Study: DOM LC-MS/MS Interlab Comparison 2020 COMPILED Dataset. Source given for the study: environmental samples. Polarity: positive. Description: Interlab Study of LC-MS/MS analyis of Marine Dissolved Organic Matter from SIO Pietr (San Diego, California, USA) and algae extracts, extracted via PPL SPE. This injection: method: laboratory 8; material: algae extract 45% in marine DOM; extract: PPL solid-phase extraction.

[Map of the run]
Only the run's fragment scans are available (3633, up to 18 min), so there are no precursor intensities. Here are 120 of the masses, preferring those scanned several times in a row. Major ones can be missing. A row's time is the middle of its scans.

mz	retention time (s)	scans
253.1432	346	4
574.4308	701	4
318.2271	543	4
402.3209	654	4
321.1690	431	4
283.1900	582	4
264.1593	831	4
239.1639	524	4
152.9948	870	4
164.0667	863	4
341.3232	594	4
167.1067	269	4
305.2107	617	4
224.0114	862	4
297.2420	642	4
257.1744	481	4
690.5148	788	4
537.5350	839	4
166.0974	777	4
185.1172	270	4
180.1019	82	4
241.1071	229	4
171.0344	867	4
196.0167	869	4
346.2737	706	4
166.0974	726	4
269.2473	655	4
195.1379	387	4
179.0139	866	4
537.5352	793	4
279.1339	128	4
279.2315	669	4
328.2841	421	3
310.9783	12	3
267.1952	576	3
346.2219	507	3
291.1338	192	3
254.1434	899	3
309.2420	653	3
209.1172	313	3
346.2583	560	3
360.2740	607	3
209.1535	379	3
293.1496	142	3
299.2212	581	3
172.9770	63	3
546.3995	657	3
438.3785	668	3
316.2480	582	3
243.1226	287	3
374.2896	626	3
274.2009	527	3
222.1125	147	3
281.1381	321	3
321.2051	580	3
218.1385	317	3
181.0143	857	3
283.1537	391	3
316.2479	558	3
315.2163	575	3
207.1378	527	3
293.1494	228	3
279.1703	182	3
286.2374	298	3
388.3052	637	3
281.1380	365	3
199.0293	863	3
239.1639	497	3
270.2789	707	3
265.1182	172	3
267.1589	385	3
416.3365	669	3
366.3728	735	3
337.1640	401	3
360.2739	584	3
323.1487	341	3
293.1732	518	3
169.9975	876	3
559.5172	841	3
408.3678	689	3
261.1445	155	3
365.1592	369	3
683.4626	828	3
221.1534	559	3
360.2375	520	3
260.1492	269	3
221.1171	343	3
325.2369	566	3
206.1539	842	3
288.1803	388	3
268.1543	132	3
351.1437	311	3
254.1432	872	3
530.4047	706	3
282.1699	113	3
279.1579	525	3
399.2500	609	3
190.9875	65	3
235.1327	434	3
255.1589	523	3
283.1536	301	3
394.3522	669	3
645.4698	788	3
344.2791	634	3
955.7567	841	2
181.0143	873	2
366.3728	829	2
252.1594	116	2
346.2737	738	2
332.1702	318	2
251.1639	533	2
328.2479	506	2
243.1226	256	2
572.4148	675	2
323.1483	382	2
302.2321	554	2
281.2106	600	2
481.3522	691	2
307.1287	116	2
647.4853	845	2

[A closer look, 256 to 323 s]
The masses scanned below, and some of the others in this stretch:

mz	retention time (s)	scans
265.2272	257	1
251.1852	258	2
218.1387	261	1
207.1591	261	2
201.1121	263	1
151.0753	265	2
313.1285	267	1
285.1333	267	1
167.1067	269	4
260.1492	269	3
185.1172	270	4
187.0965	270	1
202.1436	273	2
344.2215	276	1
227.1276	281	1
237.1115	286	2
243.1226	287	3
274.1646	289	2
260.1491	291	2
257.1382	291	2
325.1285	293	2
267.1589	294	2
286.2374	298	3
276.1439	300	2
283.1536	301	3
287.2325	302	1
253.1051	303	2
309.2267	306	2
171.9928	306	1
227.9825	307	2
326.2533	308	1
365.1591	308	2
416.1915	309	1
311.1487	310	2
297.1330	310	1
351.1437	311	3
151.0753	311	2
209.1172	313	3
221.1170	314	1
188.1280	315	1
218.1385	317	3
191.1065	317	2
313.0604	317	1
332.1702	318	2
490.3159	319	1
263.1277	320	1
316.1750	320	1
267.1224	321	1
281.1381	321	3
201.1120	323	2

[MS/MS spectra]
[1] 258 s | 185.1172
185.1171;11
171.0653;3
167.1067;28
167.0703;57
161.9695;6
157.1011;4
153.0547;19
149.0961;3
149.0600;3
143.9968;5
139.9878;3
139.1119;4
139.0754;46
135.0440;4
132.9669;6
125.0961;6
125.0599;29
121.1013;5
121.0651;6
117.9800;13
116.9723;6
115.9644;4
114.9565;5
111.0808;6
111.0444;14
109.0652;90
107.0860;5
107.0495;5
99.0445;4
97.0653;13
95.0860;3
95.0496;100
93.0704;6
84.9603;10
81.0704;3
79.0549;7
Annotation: Ion C10H17O3+, likely [M+H]+ of C10H16O3; structure open. Estimated probability 0.89.
Peak formulas, by exact mass: 185.1171: precursor; 167.1067: C10H15O2+ loss of H2O; 139.1119: C9H15O+ loss of CH2O2; 139.0754: C8H11O2+ loss of C2H6O; 125.0961: C8H13O+ loss of C2H4O2; 125.0599: C7H9O2+ loss of C3H8O; 121.1013: C9H13+ loss of CH2O2 + H2O; 121.0651: C8H9O+; 111.0808: C7H11O+ loss of C3H6O2; 111.0444: C6H7O2+ loss of C4H10O; 109.0652: C7H9O+ loss of C3H8O2; 107.0860: C8H11+ loss of C2H6O3; 107.0495: C7H7O+; 97.0653: C6H9O+ loss of C4H8O2; 95.0496: C6H7O+ loss of C4H10O2; 93.0704: C7H9+ loss of C3H8O3; 79.0549: C6H7+ loss of C4H10O3

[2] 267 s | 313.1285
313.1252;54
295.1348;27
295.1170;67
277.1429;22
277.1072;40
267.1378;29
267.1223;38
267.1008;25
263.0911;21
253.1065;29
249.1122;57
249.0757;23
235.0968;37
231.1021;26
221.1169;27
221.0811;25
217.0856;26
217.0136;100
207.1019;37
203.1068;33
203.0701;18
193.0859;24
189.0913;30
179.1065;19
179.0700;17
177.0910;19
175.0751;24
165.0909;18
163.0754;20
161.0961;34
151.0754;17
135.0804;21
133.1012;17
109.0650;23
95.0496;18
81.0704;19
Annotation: Precursor loses 2 H2O to 277.1072, CH2O2 + H2O to 249.1122, C6H10O5 to 151.0754. Small ions: 133.1012 C10H13+, 109.0650 C7H9O+, 95.0496 C6H7O+, 81.0704 C6H9+.

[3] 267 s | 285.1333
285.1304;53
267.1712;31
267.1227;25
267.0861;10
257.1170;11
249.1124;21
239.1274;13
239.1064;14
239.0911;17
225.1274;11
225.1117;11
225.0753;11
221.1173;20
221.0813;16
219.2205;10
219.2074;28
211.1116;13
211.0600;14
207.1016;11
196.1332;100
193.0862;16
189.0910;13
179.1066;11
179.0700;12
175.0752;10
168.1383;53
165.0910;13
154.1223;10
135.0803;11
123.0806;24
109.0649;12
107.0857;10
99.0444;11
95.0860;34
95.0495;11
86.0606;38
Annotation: Precursor loses H2O to 267.1227, 2 H2O to 249.1124, CH2O2 + H2O to 221.1173, C6H10O5 to 123.0806. Small ions: 123.0806 C8H11O+, 109.0649 C7H9O+, 107.0857 C8H11+, 99.0444 C5H7O2+, 95.0860 C7H11+, 95.0495 C6H7O+, 86.0606 C4H8NO+.

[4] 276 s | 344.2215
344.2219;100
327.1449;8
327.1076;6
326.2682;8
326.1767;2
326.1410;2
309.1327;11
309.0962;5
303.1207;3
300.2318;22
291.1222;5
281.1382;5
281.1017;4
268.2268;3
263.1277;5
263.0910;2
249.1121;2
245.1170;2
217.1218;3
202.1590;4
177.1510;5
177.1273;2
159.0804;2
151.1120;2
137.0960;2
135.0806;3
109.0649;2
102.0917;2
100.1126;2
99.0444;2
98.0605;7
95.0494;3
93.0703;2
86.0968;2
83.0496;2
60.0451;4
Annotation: Ion formula probably C21H30NO3+.

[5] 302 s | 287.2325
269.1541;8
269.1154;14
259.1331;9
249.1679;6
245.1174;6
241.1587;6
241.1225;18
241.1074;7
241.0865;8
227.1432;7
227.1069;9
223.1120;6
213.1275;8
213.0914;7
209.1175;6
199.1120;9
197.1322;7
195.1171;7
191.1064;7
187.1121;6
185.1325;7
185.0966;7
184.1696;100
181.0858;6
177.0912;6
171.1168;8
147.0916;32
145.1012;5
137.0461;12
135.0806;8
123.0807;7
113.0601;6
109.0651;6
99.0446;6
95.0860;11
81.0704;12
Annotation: Small ions: 113.0601 C6H9O2+, 99.0446 C5H7O2+, 95.0860 C7H11+, 81.0704 C6H9+. Ranked ion formulas (unconfirmed): C15H31N2O3+, score 0.28.

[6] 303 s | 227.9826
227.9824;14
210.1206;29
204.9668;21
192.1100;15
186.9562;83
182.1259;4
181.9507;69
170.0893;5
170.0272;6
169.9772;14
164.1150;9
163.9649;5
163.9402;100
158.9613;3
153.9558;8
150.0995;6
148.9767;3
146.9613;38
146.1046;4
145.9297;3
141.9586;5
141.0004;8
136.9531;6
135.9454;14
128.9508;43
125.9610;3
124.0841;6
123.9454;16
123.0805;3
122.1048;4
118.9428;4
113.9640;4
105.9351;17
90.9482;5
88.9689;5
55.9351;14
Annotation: Likely inorganic or metal-containing ion. Estimated probability 0.80.

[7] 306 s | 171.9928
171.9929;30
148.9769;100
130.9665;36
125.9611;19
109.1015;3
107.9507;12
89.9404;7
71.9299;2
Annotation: Likely inorganic or metal-containing ion. Estimated probability 0.80.

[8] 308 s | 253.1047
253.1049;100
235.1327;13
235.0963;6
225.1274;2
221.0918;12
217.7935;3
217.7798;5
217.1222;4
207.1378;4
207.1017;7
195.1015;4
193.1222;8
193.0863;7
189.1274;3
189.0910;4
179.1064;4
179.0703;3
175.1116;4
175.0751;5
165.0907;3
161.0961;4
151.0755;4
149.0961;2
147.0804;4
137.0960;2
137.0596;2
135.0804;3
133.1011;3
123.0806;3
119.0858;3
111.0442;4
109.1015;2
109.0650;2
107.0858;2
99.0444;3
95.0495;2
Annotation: Ion formula probably C11H18NaO5+. A better scan would help confirm this.

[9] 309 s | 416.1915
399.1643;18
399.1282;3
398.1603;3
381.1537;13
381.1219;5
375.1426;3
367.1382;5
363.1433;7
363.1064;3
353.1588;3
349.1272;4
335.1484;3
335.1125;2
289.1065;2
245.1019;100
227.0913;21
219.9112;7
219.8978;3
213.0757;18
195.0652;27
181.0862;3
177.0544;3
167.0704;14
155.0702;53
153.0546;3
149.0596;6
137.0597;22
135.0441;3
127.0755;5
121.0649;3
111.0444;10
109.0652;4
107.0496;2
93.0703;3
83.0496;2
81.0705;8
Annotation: Ion C19H30NO9+, likely [M+NH4]+ of C19H26O9; structure open. Estimated probability 0.98.
Peak formulas, by exact mass: 399.1643: C19H27O9+ loss of NH3; 381.1537: C19H25O8+ loss of H2O + NH3; 367.1382: C18H23O8+; 363.1433: C19H23O7+ loss of 2 H2O + NH3; 245.1019: C11H17O6+ loss of C8H13NO3; 227.0913: C11H15O5+ loss of C8H15NO4; 213.0757: C10H13O5+; 195.0652: C10H11O4+; 167.0704: C9H11O3+; 155.0702: C8H11O3+; 149.0596: C9H9O2+; 137.0597: C8H9O2+; 127.0755: C7H11O2+; 111.0444: C6H7O2+; 109.0652: C7H9O+; 81.0705: C6H9+

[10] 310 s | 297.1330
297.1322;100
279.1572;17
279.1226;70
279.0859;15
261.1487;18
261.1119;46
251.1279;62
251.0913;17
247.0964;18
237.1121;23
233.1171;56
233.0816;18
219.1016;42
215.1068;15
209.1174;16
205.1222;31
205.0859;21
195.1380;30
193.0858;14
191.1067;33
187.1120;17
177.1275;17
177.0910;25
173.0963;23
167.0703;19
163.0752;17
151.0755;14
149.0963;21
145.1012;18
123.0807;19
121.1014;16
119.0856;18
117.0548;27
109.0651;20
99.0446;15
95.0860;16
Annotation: Composition C15H21O6+; not identified further. Estimated probability 1.00.
Peak formulas, by exact mass: 297.1322: precursor; 279.1226: C15H19O5+ loss of H2O; 261.1119: C15H17O4+ loss of 2 H2O; 251.1279: C14H19O4+ loss of CH2O2; 251.0913: C13H15O5+ loss of C2H6O; 247.0964: C14H15O4+; 237.1121: C13H17O4+ loss of C2H4O2; 233.1171: C14H17O3+ loss of CH2O2 + H2O; 233.0816: C13H13O4+; 219.1016: C13H15O3+ loss of C2H6O3; 215.1068: C14H15O2+; 209.1174: C12H17O3+ loss of C3H4O3; 205.1222: C13H17O2+ loss of C2H4O4; 205.0859: C12H13O3+ loss of C3H8O3; 195.1380: C12H19O2+ loss of C3H2O4; 193.0858: C11H13O3+ loss of C4H8O3; 191.1067: C12H15O2+ loss of C3H6O4; 187.1120: C13H15O+ loss of C2H6O5; 177.1275: C12H17O+ loss of C3H4O5; 177.0910: C11H13O2+ loss of C4H8O4; 173.0963: C12H13O+ loss of C3H8O5; 167.0703: C9H11O3+ loss of C6H10O3; 163.0752: C10H11O2+ loss of C5H10O4; 151.0755: C9H11O2+ loss of C6H10O4; 149.0963: C10H13O+ loss of C5H8O5; 145.1012: C11H13+ loss of C4H8O6; 123.0807: C8H11O+ loss of C7H10O5; 121.1014: C9H13+ loss of C6H8O6; 119.0856: C9H11+ loss of C6H10O6; 117.0548: C5H9O3+ loss of C10H12O3; 109.0651: C7H9O+ loss of C8H12O5; 99.0446: C5H7O2+ loss of C10H14O4; 95.0860: C7H11+

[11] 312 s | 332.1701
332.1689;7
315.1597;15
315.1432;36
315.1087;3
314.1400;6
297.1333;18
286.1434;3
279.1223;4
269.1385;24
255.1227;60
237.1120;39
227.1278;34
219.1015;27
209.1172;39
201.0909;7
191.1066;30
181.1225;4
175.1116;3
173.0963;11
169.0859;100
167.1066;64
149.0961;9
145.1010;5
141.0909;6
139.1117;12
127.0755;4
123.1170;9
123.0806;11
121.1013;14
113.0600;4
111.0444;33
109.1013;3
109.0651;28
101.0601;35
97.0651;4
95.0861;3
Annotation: Ion C15H26NO7+, likely [M+NH4]+ of C15H22O7; structure open. Estimated probability 0.94.
Peak formulas, by exact mass: 332.1689: precursor; 315.1432: C15H23O7+ loss of NH3; 297.1333: C15H21O6+ loss of H2O + NH3; 279.1223: C15H19O5+ loss of 2 H2O + NH3; 269.1385: C14H21O5+ loss of CH5NO2; 255.1227: C13H19O5+ loss of C2H7NO2; 237.1120: C13H17O4+; 227.1278: C12H19O4+ loss of C3H7NO3; 219.1015: C13H15O3+; 209.1172: C12H17O3+ loss of C3H9NO4; 201.0909: C13H13O2+; 191.1066: C12H15O2+; 173.0963: C12H13O+; 169.0859: C9H13O3+ loss of C6H13NO4; 167.1066: C10H15O2+ loss of C5H11NO5; 149.0961: C10H13O+ loss of C5H13NO6; 145.1010: C11H13+; 141.0909: C8H13O2+ loss of C7H13NO5; 139.1117: C9H15O+ loss of C6H11NO6; 123.1170: C9H15+; 123.0806: C8H11O+; 121.1013: C9H13+; 111.0444: C6H7O2+; 109.0651: C7H9O+; 101.0601: C5H9O2+; 97.0651: C6H9O+

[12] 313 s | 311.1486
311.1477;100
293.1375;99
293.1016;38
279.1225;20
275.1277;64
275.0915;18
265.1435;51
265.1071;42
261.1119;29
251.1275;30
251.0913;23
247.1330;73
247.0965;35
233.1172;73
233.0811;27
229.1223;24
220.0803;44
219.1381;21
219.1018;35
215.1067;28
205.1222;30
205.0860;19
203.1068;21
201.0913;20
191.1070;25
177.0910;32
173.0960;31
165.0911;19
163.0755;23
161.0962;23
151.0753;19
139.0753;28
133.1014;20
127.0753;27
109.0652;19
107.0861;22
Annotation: Ion C16H23O6+, likely [M+H]+ of C16H22O6; structure open. Estimated probability 0.93.
Peak formulas, by exact mass: 311.1477: precursor; 279.1225: C15H19O5+ loss of CH4O; 275.1277: C16H19O4+ loss of 2 H2O; 265.1435: C15H21O4+ loss of CH2O2; 265.1071: C14H17O5+ loss of C2H6O; 261.1119: C15H17O4+; 251.1275: C14H19O4+ loss of C2H4O2; 251.0913: C13H15O5+ loss of C3H8O; 247.1330: C15H19O3+ loss of CH2O2 + H2O; 247.0965: C14H15O4+; 233.1172: C14H17O3+ loss of C2H6O3; 233.0811: C13H13O4+; 229.1223: C15H17O2+; 219.1381: C14H19O2+ loss of C2H4O4; 219.1018: C13H15O3+ loss of C3H8O3; 215.1067: C14H15O2+; 205.1222: C13H17O2+ loss of C3H6O4; 205.0860: C12H13O3+ loss of C4H10O3; 203.1068: C13H15O2+ loss of C3H8O4; 201.0913: C13H13O2+; 191.1070: C12H15O2+ loss of C4H8O4; 177.0910: C11H13O2+ loss of C5H10O4; 173.0960: C12H13O+ loss of C4H10O5; 165.0911: C10H13O2+ loss of C6H10O4; 163.0755: C10H11O2+ loss of C6H12O4; 161.0962: C11H13O+ loss of C5H10O5; 151.0753: C9H11O2+ loss of C7H12O4; 139.0753: C8H11O2+ loss of C8H12O4; 133.1014: C10H13+ loss of C6H10O6; 127.0753: C7H11O2+ loss of C9H12O4; 109.0652: C7H9O+; 107.0861: C8H11+

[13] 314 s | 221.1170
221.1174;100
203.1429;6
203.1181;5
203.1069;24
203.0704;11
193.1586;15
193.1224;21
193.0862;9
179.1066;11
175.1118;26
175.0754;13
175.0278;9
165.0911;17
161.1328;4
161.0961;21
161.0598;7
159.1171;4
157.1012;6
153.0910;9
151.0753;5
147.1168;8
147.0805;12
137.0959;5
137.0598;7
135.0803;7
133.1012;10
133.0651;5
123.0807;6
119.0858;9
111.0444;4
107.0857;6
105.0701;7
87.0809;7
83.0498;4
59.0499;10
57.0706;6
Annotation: Composition C13H17O3+; not identified further. Estimated probability 1.00.
Peak formulas, by exact mass: 221.1174: precursor; 203.1069: C13H15O2+ loss of H2O; 193.1224: C12H17O2+ loss of CO; 193.0862: C11H13O3+ loss of C2H4; 179.1066: C11H15O2+ loss of C2H2O; 175.1118: C12H15O+ loss of CH2O2; 175.0754: C11H11O2+ loss of C2H6O; 165.0911: C10H13O2+ loss of C3H4O; 161.0961: C11H13O+ loss of C2H4O2; 161.0598: C10H9O2+ loss of C3H8O; 159.1171: C12H15+ loss of CH2O3; 157.1012: C12H13+ loss of CH2O2 + H2O; 153.0910: C9H13O2+ loss of C4H4O; 151.0753: C9H11O2+ loss of C4H6O; 147.1168: C11H15+ loss of C2H2O3; 147.0805: C10H11O+ loss of C3H6O2; 137.0959: C9H13O+ loss of C4H4O2; 137.0598: C8H9O2+ loss of C5H8O; 135.0803: C9H11O+ loss of C4H6O2; 133.1012: C10H13+ loss of C3H4O3; 133.0651: C9H9O+ loss of C4H8O2; 123.0807: C8H11O+ loss of C5H6O2; 119.0858: C9H11+ loss of C4H6O3; 111.0444: C6H7O2+ loss of C7H10O; 107.0857: C8H11+ loss of C5H6O3; 105.0701: C8H9+ loss of C5H8O3; 87.0809: C5H11O+ loss of C8H6O2; 83.0498: C5H7O+ loss of C8H10O2; 59.0499: C3H7O+ loss of C10H10O2; 57.0706: C4H9+ loss of C9H8O3

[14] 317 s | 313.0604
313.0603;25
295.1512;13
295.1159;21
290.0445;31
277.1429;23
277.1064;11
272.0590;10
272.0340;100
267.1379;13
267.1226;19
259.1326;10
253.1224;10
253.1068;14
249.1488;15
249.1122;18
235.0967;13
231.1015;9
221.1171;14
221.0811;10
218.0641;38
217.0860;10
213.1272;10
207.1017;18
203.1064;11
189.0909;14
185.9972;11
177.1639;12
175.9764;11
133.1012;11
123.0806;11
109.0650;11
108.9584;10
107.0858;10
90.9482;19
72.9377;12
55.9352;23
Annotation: Probably not a sample metabolite as such: iron adduct ion, FeC12H19NO5+. A better scan would help confirm this. Estimated probability 0.90.

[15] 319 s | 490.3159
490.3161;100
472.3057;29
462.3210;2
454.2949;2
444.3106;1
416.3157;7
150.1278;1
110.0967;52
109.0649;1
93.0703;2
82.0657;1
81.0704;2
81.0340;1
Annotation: Composition C28H44NO6+; not identified further. Estimated probability 1.00.
Peak formulas, by exact mass: 490.3161: precursor; 472.3057: C28H42NO5+ loss of H2O; 416.3157: C26H42NO3+ loss of C2H2O3; 110.0967: C7H12N+

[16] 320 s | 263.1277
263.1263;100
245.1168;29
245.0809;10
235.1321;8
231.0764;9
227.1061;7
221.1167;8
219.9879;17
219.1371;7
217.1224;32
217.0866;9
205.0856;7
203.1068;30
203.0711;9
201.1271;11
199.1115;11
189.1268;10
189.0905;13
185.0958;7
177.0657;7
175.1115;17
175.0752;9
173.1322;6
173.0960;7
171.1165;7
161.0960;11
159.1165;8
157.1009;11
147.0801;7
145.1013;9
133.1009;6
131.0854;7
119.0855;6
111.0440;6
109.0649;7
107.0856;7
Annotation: Formula C15H18O4, ion [M+H]+. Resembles Psilostachyin B (C12(C)OC(=O)CCC1=C(C)CCC1C(=C)C(=O)OC12) but not peak for peak; possibly an isomer.
Peak formulas, by exact mass: 263.1263: precursor; 245.1168: C15H17O3+ loss of H2O; 217.1224: C14H17O2+ loss of CH2O2; 203.1068: C13H15O2+ loss of C2H4O2; 203.0711: C12H11O3+ loss of C3H8O; 201.1271: C14H17O+ loss of CH2O3; 199.1115: C14H15O+ loss of CH2O2 + H2O; 189.1268: C13H17O+ loss of C2H2O3; 189.0905: C12H13O2+ loss of C3H6O2; 185.0958: C13H13O+ loss of C2H6O3; 175.1115: C12H15O+ loss of C3H4O3; 175.0752: C11H11O2+ loss of C4H8O2; 173.1322: C13H17+ loss of C2H2O4; 173.0960: C12H13O+ loss of C3H6O3; 171.1165: C13H15+ loss of C2H4O4; 161.0960: C11H13O+ loss of C4H6O3; 159.1165: C12H15+ loss of C3H4O4; 157.1009: C12H13+ loss of C3H6O4; 147.0801: C10H11O+ loss of C5H8O3; 145.1013: C11H13+ loss of C4H6O4; 131.0854: C10H11+ loss of C5H8O4; 119.0855: C9H11+ loss of C6H8O4

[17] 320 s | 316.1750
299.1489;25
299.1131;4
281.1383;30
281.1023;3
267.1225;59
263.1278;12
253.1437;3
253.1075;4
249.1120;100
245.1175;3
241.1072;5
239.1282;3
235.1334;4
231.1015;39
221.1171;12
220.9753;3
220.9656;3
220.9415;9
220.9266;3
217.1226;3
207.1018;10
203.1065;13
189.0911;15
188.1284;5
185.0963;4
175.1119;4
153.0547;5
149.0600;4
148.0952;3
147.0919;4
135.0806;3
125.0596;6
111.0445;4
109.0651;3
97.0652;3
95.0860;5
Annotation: Ion C15H26NO6+, likely [M+NH4]+ of C15H22O6; structure open. Estimated probability 0.98.
Peak formulas, by exact mass: 299.1489: C15H23O6+ loss of NH3; 281.1383: C15H21O5+ loss of H2O + NH3; 267.1225: C14H19O5+; 263.1278: C15H19O4+ loss of 2 H2O + NH3; 249.1120: C14H17O4+; 241.1072: C12H17O5+ loss of C3H9NO; 231.1015: C14H15O3+; 221.1171: C13H17O3+; 207.1018: C12H15O3+; 203.1065: C13H15O2+; 189.0911: C12H13O2+; 188.1284: C9H18NO3+ loss of C6H8O3; 175.1119: C12H15O+; 153.0547: C8H9O3+ loss of C7H17NO3; 149.0600: C9H9O2+; 125.0596: C7H9O2+ loss of C8H17NO4; 95.0860: C7H11+

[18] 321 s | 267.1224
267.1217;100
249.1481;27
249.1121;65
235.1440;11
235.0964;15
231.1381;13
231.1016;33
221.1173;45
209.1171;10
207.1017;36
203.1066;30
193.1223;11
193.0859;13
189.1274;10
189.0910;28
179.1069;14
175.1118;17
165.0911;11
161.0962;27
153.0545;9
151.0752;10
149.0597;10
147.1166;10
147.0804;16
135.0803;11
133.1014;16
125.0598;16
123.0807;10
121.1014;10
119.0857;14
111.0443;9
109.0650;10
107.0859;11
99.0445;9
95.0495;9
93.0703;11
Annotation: Composition C14H19O5+; not identified further. Estimated probability 0.98.
Peak formulas, by exact mass: 267.1217: precursor; 249.1121: C14H17O4+ loss of H2O; 235.0964: C13H15O4+ loss of CH4O; 231.1016: C14H15O3+ loss of 2 H2O; 221.1173: C13H17O3+ loss of CH2O2; 209.1171: C12H17O3+ loss of C2H2O2; 207.1017: C12H15O3+ loss of C2H4O2; 203.1066: C13H15O2+ loss of CH2O2 + H2O; 193.1223: C12H17O2+ loss of C2H2O3; 193.0859: C11H13O3+ loss of C3H6O2; 189.1274: C13H17O+ loss of CH2O4; 189.0910: C12H13O2+ loss of C2H6O3; 179.1069: C11H15O2+ loss of C3H4O3; 175.1118: C12H15O+ loss of C2H4O4; 165.0911: C10H13O2+ loss of C4H6O3; 161.0962: C11H13O+ loss of C3H6O4; 153.0545: C8H9O3+ loss of C6H10O2; 151.0752: C9H11O2+ loss of C5H8O3; 149.0597: C9H9O2+ loss of C5H10O3; 147.1166: C11H15+ loss of C3H4O5; 147.0804: C10H11O+ loss of C4H8O4; 135.0803: C9H11O+ loss of C5H8O4; 133.1014: C10H13+ loss of C4H6O5; 125.0598: C7H9O2+ loss of C7H10O3; 123.0807: C8H11O+ loss of C6H8O4; 121.1014: C9H13+ loss of C5H6O5; 119.0857: C9H11+ loss of C5H8O5; 111.0443: C6H7O2+ loss of C8H12O3; 109.0650: C7H9O+ loss of C7H10O4; 107.0859: C8H11+ loss of C6H8O5; 99.0445: C5H7O2+ loss of C9H12O3; 95.0495: C6H7O+ loss of C8H12O4; 93.0703: C7H9+ loss of C7H10O5

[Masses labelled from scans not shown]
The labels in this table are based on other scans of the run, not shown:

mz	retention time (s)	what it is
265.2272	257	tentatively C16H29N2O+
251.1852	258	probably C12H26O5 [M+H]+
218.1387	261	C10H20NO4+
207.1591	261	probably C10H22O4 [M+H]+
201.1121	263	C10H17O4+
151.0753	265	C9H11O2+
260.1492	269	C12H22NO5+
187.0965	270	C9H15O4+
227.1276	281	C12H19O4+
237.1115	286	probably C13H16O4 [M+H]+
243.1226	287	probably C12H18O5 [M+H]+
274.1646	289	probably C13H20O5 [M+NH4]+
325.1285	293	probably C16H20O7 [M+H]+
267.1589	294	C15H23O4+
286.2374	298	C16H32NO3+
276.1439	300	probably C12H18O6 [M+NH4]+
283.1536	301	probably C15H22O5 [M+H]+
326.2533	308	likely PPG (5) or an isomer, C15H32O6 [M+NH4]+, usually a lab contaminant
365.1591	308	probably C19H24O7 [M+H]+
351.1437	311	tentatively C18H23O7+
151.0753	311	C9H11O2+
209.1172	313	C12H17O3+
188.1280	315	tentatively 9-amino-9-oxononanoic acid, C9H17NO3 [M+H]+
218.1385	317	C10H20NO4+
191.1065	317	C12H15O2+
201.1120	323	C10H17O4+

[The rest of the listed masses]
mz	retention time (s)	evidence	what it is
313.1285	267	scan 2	unknown
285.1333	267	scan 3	unknown
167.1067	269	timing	probably [M+H-H2O]+ of the molecule that gives 185.1172 (C10H16O3)
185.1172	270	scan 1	probably C10H16O3 [M+H]+
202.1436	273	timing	probably [M+NH4]+ of the molecule that gives 185.1172 (C10H16O3)
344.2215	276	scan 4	tentatively C21H30NO3+
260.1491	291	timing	probably [M+NH4]+ of the molecule that gives 243.1226 (C12H18O5)
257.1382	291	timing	probably [M+H]+ of the molecule that gives 274.1646 (C13H20O5)
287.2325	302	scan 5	unknown
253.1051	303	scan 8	tentatively C11H18NaO5+
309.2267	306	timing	probably [M+H]+ of the molecule that gives 326.2533 (likely PPG (5) or an isomer), usually a lab contaminant
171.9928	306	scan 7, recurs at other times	probably an inorganic or metal-containing ion (perhaps background, or a peak's tail)
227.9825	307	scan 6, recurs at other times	probably an inorganic or metal-containing ion (perhaps background, or a peak's tail)
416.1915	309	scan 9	probably C19H26O9 [M+NH4]+
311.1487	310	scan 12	probably C16H22O6 [M+H]+
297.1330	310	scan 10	C15H21O6+
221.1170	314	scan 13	C13H17O3+
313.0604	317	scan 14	probably an iron adduct ion
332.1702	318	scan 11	probably C15H22O7 [M+NH4]+
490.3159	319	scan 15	C28H44NO6+
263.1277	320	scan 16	tentatively Psilostachyin B or an isomer, C15H18O4 [M+H]+
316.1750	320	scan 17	probably C15H22O6 [M+NH4]+
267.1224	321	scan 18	C14H19O5+
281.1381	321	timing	probably [M+H-H2O]+ of the molecule that gives 316.1750 (C15H22O6)

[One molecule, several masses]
- At 270 s, 3 masses probably come from one molecule, C10H16O3: 185.1172 [M+H]+, 202.1436 [M+NH4]+ and 167.1067 [M+H-H2O]+.
- At 287 s, 2 masses probably come from one molecule, C12H18O5: 243.1226 [M+H]+ and 260.1491 [M+NH4]+.
- At 289 s, 2 masses probably come from one molecule, C13H20O5: 274.1646 [M+NH4]+ and 257.1382 [M+H]+.
- At 308 s, 2 masses probably come from one molecule, likely PPG (5) or an isomer (C15H32O6), usually a lab contaminant: 326.2533 [M+NH4]+ and 309.2267 [M+H]+.
- At 320 s, 2 masses probably come from one molecule, C15H22O6: 316.1750 [M+NH4]+ and 281.1381 [M+H-H2O]+.